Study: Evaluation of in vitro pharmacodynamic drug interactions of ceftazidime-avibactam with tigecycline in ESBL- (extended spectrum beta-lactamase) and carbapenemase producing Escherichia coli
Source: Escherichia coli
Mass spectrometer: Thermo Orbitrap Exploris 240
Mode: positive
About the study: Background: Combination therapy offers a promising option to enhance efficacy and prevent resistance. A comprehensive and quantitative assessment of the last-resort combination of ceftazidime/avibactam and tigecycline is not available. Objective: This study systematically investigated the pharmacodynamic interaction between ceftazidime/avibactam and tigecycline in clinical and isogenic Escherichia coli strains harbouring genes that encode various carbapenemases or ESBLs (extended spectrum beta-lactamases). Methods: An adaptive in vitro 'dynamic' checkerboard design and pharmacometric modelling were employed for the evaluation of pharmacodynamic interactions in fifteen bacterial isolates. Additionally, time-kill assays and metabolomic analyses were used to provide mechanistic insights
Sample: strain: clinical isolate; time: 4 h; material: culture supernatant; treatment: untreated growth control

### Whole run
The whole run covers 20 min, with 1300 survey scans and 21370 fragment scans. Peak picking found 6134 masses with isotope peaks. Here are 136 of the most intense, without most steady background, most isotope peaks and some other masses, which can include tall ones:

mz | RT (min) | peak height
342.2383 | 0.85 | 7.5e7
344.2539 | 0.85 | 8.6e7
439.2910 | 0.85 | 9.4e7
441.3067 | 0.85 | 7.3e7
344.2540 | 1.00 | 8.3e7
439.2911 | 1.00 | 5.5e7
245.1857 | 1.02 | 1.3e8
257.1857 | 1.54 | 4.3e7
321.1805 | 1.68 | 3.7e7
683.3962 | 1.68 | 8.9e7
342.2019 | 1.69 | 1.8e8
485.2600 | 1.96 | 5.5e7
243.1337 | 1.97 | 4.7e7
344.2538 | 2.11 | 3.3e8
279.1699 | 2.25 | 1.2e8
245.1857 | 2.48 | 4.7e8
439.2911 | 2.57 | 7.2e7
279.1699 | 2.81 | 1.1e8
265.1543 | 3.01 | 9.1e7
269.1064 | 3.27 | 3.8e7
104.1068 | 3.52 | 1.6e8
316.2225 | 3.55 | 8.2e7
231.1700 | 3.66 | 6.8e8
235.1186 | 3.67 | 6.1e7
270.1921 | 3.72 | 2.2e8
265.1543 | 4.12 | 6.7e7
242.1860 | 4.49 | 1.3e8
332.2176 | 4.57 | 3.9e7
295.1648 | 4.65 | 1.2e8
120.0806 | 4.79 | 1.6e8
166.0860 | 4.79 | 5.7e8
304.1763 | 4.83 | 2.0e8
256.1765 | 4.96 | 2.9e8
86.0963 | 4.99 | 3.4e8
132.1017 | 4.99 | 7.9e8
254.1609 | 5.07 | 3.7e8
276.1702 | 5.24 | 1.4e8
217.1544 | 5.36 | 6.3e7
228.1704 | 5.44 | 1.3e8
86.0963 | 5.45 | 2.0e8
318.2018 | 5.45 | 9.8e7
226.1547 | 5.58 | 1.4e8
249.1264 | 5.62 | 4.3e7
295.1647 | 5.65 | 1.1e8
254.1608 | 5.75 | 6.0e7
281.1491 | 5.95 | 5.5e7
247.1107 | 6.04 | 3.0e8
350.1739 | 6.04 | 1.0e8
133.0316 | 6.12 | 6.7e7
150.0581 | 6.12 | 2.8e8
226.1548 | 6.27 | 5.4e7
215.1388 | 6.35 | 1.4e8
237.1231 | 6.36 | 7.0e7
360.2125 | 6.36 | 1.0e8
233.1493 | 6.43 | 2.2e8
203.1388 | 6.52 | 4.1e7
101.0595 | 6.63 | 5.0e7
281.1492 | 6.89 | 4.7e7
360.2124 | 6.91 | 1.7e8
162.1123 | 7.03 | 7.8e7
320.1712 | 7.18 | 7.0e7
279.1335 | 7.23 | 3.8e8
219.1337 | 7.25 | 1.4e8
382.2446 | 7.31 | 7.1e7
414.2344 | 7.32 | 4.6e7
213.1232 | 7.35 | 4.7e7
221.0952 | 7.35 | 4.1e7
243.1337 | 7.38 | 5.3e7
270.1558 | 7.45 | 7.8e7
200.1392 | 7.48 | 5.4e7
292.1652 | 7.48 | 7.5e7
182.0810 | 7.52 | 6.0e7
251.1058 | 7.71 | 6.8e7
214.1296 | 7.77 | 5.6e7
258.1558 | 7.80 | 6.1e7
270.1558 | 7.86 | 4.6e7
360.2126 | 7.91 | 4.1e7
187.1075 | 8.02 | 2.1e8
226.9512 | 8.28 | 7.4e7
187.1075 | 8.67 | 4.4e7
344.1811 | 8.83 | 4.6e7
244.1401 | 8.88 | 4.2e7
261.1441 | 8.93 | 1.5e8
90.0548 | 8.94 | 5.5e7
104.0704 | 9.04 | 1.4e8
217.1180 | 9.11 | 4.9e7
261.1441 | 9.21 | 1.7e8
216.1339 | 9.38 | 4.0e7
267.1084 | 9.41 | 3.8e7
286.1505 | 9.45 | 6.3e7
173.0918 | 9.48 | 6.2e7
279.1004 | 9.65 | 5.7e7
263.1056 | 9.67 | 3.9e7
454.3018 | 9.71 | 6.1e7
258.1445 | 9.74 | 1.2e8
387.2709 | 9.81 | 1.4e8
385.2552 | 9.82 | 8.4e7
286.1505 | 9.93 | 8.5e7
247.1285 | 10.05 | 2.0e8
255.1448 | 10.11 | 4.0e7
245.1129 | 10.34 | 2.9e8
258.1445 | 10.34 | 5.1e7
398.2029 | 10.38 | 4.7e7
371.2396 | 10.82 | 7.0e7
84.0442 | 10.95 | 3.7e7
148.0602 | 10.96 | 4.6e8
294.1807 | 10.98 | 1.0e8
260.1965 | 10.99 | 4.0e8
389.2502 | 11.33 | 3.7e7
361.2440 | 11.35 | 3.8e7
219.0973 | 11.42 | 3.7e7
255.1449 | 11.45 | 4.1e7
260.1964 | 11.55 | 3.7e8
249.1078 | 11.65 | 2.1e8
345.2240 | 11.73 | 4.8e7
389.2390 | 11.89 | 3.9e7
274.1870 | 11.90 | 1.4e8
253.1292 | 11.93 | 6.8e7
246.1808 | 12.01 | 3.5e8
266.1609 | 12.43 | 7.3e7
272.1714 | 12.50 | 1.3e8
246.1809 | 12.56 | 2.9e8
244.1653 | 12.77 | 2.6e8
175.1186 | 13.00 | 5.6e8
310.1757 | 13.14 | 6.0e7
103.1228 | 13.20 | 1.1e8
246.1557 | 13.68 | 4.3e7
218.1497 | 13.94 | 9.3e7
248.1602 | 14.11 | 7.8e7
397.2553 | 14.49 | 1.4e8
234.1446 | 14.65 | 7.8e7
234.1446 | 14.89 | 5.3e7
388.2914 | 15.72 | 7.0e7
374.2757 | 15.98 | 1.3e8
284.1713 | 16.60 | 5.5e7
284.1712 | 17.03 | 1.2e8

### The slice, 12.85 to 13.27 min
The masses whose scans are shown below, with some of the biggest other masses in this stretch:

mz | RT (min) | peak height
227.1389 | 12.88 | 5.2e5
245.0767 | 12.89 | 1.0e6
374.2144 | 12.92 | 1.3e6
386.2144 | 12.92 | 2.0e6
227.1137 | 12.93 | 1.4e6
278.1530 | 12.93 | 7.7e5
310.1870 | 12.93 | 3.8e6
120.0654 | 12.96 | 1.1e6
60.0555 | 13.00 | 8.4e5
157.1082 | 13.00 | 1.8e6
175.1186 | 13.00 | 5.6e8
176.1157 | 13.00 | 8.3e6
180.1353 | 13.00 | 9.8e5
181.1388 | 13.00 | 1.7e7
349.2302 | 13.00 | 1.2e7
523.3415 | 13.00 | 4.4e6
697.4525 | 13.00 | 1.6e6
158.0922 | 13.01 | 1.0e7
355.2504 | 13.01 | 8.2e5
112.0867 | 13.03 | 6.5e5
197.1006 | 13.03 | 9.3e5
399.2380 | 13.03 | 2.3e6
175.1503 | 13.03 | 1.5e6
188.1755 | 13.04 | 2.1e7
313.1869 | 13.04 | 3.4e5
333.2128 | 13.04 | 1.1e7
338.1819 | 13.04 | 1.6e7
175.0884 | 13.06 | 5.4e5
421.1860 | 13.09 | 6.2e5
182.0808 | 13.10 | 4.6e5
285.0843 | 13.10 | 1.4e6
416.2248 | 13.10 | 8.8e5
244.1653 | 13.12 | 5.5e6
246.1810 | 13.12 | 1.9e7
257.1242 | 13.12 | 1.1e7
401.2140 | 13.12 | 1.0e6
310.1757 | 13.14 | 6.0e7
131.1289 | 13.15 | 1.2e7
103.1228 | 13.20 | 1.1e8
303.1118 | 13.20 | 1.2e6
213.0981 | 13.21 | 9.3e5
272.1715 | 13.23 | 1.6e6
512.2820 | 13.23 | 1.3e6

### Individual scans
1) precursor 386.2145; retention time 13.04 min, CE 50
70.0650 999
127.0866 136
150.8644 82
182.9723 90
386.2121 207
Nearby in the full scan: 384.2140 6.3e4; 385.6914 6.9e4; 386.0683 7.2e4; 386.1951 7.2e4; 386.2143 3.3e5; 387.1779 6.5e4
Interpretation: C15H28N7O5+; most likely C15H27N7O5 as [M+H]+. No structure assigned. (p = 0.91). Class: Polypeptides. A better scan would help confirm this.
Ranked candidates for C15H27N7O5 [M+H]+: NCC(=O)NCC(=O)N1CCCC1C(=O)NC(CCCN=C(N)N)C(=O)O: 0.11; something else: 0.89

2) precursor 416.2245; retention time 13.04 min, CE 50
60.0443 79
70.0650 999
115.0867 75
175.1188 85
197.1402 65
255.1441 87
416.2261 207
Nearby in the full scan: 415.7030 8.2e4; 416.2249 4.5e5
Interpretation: C16H30N7O6+; most likely C16H29N7O6 as [M+H]+. No structure assigned. (p = 0.83) Class: Polypeptides. A better scan would help confirm this.

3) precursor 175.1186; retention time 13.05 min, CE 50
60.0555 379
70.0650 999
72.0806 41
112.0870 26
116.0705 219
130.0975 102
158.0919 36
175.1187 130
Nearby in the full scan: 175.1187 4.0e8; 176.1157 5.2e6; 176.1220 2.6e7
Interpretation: Neutral formula C6H14N4O2 ([M+H]+); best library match Arginine, SMILES N=C(N)NCCCC(N)C(=O)O. Isomers are not excluded. (Organic acids and derivatives > Carboxylic acids and derivatives)

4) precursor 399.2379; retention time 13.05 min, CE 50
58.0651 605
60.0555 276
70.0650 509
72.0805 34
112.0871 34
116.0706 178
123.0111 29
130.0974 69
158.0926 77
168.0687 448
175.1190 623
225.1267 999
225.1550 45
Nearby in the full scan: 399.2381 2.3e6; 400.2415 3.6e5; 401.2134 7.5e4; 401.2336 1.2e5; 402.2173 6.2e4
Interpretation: Low-mass fragments fit 158.0926 C6H12N3O2+, 130.0974 C5H12N3O+, 116.0706 C5H10NO2+, 70.0650 C4H8N+, 58.0651 C3H8N+. No confident formula. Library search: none.

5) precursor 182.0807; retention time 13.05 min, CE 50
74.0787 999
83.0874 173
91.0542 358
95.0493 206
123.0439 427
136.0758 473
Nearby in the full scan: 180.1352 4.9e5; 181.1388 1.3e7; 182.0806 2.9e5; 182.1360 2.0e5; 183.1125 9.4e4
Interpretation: Mass differences fit CH2O2 to 136.0758. Assigned product ions: 136.0758 C8H10NO+, 123.0439 C7H7O2+. Composition C9H12NO3+; not identified further. (p = 1.00)

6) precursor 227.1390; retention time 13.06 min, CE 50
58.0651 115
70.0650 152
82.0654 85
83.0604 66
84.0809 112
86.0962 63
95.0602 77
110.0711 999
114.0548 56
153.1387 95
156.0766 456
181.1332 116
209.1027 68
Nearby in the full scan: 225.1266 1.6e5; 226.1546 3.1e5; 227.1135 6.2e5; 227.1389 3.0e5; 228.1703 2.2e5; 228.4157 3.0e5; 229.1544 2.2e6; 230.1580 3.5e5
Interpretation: Fragment formulas: 181.1332 C10H17N2O+, 70.0650 C4H8N+. C11H19N2O3+; most likely C11H18N2O3 as [M+H]+. No structure assigned. The spectrum may be mixed.

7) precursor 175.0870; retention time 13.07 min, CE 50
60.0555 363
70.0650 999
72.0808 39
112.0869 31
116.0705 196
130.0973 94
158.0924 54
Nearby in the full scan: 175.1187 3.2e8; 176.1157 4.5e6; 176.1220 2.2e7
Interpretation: No confident formula. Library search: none. The spectrum may be mixed.

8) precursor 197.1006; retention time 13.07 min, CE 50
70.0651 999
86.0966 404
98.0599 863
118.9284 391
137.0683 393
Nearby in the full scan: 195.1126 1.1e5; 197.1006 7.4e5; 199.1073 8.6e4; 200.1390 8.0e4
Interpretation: Appears at about the same time as scan 3, and the two masses fit one molecule, C6H14N4O2, as [M+H]+ there and [M+Na]+ here. Tentatively Arginine, NC(N)=NCCCC(N)C(=O)O (C6H14N4O2, [M+Na]+). (p = 0.52). Class: Carboxylic acids and derivatives. A better scan would help confirm this.
Ranked candidates for C6H14N4O2 [M+Na]+: Arginine, NC(N)=NCCCC(N)C(=O)O: 0.52; something else: 0.48

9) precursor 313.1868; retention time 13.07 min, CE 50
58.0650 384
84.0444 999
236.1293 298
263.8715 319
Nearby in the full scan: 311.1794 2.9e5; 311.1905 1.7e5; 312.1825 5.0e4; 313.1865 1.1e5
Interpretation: Fragments: 84.0444 C4H6NO+, 58.0650 C3H8N+. Best ion formula, uncertain: C14H25N4O4+. (p = 0.71)

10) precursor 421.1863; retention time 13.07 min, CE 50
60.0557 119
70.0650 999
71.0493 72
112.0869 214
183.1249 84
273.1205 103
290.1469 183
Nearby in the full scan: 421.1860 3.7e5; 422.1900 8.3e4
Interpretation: Assigned ions: 112.0869 C5H10N3+, 71.0493 C4H7O+, 70.0650 C4H8N+. C15H29N6O6S+; most likely C15H28N6O6S as [M+H]+. No structure assigned. (p = 0.97). Class: Polypeptides.
Ranked candidates for C15H28N6O6S [M+H]+: Arg-Asp-Met, CSCCC(NC(=O)C(CC(=O)O)NC(=O)C(N)CCCN=C(N)N)C(=O)O: 0.25; something else: 0.75

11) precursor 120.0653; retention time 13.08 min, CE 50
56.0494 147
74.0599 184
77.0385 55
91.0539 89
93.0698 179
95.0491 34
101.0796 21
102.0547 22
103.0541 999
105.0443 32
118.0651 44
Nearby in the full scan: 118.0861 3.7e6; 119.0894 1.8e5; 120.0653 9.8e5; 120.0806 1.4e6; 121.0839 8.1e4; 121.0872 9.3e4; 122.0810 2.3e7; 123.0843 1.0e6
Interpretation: Composition C4H10NO3+; not identified further. The spectrum may be mixed.

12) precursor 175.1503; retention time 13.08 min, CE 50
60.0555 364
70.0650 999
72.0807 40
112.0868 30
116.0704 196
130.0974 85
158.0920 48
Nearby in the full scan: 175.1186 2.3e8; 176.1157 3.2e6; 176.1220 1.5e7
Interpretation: No confident formula. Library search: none. The spectrum may be mixed.

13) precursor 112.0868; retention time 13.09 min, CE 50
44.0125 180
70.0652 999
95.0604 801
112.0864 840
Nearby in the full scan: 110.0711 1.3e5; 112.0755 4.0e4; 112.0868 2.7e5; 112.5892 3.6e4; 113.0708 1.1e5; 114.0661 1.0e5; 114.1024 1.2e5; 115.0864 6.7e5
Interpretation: Mass differences fit NH3 to 95.0604. Assigned ions: 95.0604 C5H7N2+, 70.0652 C4H8N+. C5H10N3+; most likely C5H9N3 as [M+H]+. No structure assigned. (p = 0.83)

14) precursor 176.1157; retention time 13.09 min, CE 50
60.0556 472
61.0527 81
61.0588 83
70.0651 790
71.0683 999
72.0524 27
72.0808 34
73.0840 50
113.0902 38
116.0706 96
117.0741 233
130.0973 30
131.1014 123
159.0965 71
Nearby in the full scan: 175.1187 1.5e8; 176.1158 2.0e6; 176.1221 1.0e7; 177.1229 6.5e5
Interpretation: Low-mass fragments fit 116.0706 C5H10NO2+, 70.0651 C4H8N+. No confident formula. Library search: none. The spectrum may be mixed.

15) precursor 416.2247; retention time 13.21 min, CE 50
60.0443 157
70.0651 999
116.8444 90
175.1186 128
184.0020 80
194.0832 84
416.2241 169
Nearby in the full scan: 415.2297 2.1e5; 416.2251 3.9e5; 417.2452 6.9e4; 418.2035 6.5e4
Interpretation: C16H30N7O6+; most likely C16H29N7O6 as [M+H]+. No structure assigned. (p = 0.83) Class: Polypeptides. A better scan would help confirm this.

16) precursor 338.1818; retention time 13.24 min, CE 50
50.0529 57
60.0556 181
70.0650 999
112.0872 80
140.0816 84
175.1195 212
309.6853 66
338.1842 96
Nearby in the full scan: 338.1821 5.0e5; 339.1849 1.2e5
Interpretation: Tentatively Arginyltyrosine, N=C(N)NCCCC(N)C(=O)NC(Cc1ccc(O)cc1)C(=O)O or a related isomer (C15H23N5O4, [M+H]+). (p = 0.51). Class: Carboxylic acids and derivatives.
Ranked candidates for C15H23N5O4 [M+H]+: Arginyltyrosine, N=C(N)NCCCC(N)C(=O)NC(Cc1ccc(O)cc1)C(=O)O: 0.17; Kyotorphin, N=C(N)NCCCC(NC(=O)C(N)Cc1ccc(O)cc1)C(=O)O: 0.10; something else: 0.73

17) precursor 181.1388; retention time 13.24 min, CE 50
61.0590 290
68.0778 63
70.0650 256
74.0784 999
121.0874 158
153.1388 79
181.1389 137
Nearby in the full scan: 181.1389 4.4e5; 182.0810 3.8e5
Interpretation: No confident formula. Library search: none.

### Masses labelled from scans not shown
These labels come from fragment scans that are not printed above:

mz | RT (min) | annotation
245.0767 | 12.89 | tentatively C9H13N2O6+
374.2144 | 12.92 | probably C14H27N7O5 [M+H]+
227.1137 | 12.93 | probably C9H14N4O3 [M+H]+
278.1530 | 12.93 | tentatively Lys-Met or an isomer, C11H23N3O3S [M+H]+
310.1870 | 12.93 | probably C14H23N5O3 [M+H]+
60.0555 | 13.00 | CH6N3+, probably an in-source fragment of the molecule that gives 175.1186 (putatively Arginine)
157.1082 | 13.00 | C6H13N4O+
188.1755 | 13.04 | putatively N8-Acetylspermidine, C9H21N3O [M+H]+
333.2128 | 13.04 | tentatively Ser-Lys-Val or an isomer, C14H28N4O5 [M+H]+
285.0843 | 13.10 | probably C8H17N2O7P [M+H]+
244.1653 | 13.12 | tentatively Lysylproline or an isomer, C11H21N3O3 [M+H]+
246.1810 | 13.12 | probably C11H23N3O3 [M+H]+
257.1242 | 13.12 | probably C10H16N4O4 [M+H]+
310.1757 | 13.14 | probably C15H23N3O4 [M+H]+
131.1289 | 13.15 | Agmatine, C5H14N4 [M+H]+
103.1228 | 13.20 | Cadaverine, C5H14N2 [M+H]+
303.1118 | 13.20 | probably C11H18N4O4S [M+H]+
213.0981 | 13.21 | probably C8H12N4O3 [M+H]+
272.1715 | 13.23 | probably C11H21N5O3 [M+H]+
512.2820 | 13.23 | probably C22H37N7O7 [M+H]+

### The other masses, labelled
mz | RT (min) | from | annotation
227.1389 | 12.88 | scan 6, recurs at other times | probably C11H18N2O3 [M+H]+ (the spectrum may be mixed) (perhaps background, or a peak's tail)
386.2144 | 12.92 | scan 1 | probably C15H27N7O5 [M+H]+
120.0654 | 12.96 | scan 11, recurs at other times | probably C4H10NO3+ (the spectrum may be mixed) (perhaps background, or a peak's tail)
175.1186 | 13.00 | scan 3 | putatively Arginine, C6H14N4O2 [M+H]+
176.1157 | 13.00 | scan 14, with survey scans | probably an isotope peak of 175.1186
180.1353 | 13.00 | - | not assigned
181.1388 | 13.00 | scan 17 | not assigned
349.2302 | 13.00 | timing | probably [2M+H]+ of the molecule that gives 175.1186 (putatively Arginine)
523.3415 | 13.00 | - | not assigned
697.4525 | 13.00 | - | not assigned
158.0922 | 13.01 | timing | probably [M+H-NH3]+ of the molecule that gives 175.1186 (putatively Arginine)
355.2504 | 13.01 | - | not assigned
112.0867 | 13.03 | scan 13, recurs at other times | probably C5H9N3 [M+H]+ (perhaps background, or a peak's tail)
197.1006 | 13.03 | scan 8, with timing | probably [M+Na]+ of the molecule that gives 175.1186 (putatively Arginine)
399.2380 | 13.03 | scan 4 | not assigned
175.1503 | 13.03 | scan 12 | not assigned
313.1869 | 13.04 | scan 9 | tentatively C14H25N4O4+
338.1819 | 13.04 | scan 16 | tentatively Arginyltyrosine or an isomer, C15H23N5O4 [M+H]+
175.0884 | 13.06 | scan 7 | not assigned
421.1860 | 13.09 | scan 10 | probably C15H28N6O6S [M+H]+
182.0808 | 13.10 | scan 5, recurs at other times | C9H12NO3+ (perhaps background, or a peak's tail)
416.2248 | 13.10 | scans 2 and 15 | probably C16H29N7O6 [M+H]+
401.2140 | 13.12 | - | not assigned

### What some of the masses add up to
- At 13.00 min, 5 masses probably come from one molecule, putatively Arginine (C6H14N4O2): 175.1186 [M+H]+, 197.1006 [M+Na]+, 349.2302 [2M+H]+, 158.0922 [M+H-NH3]+ and 60.0555 fragment.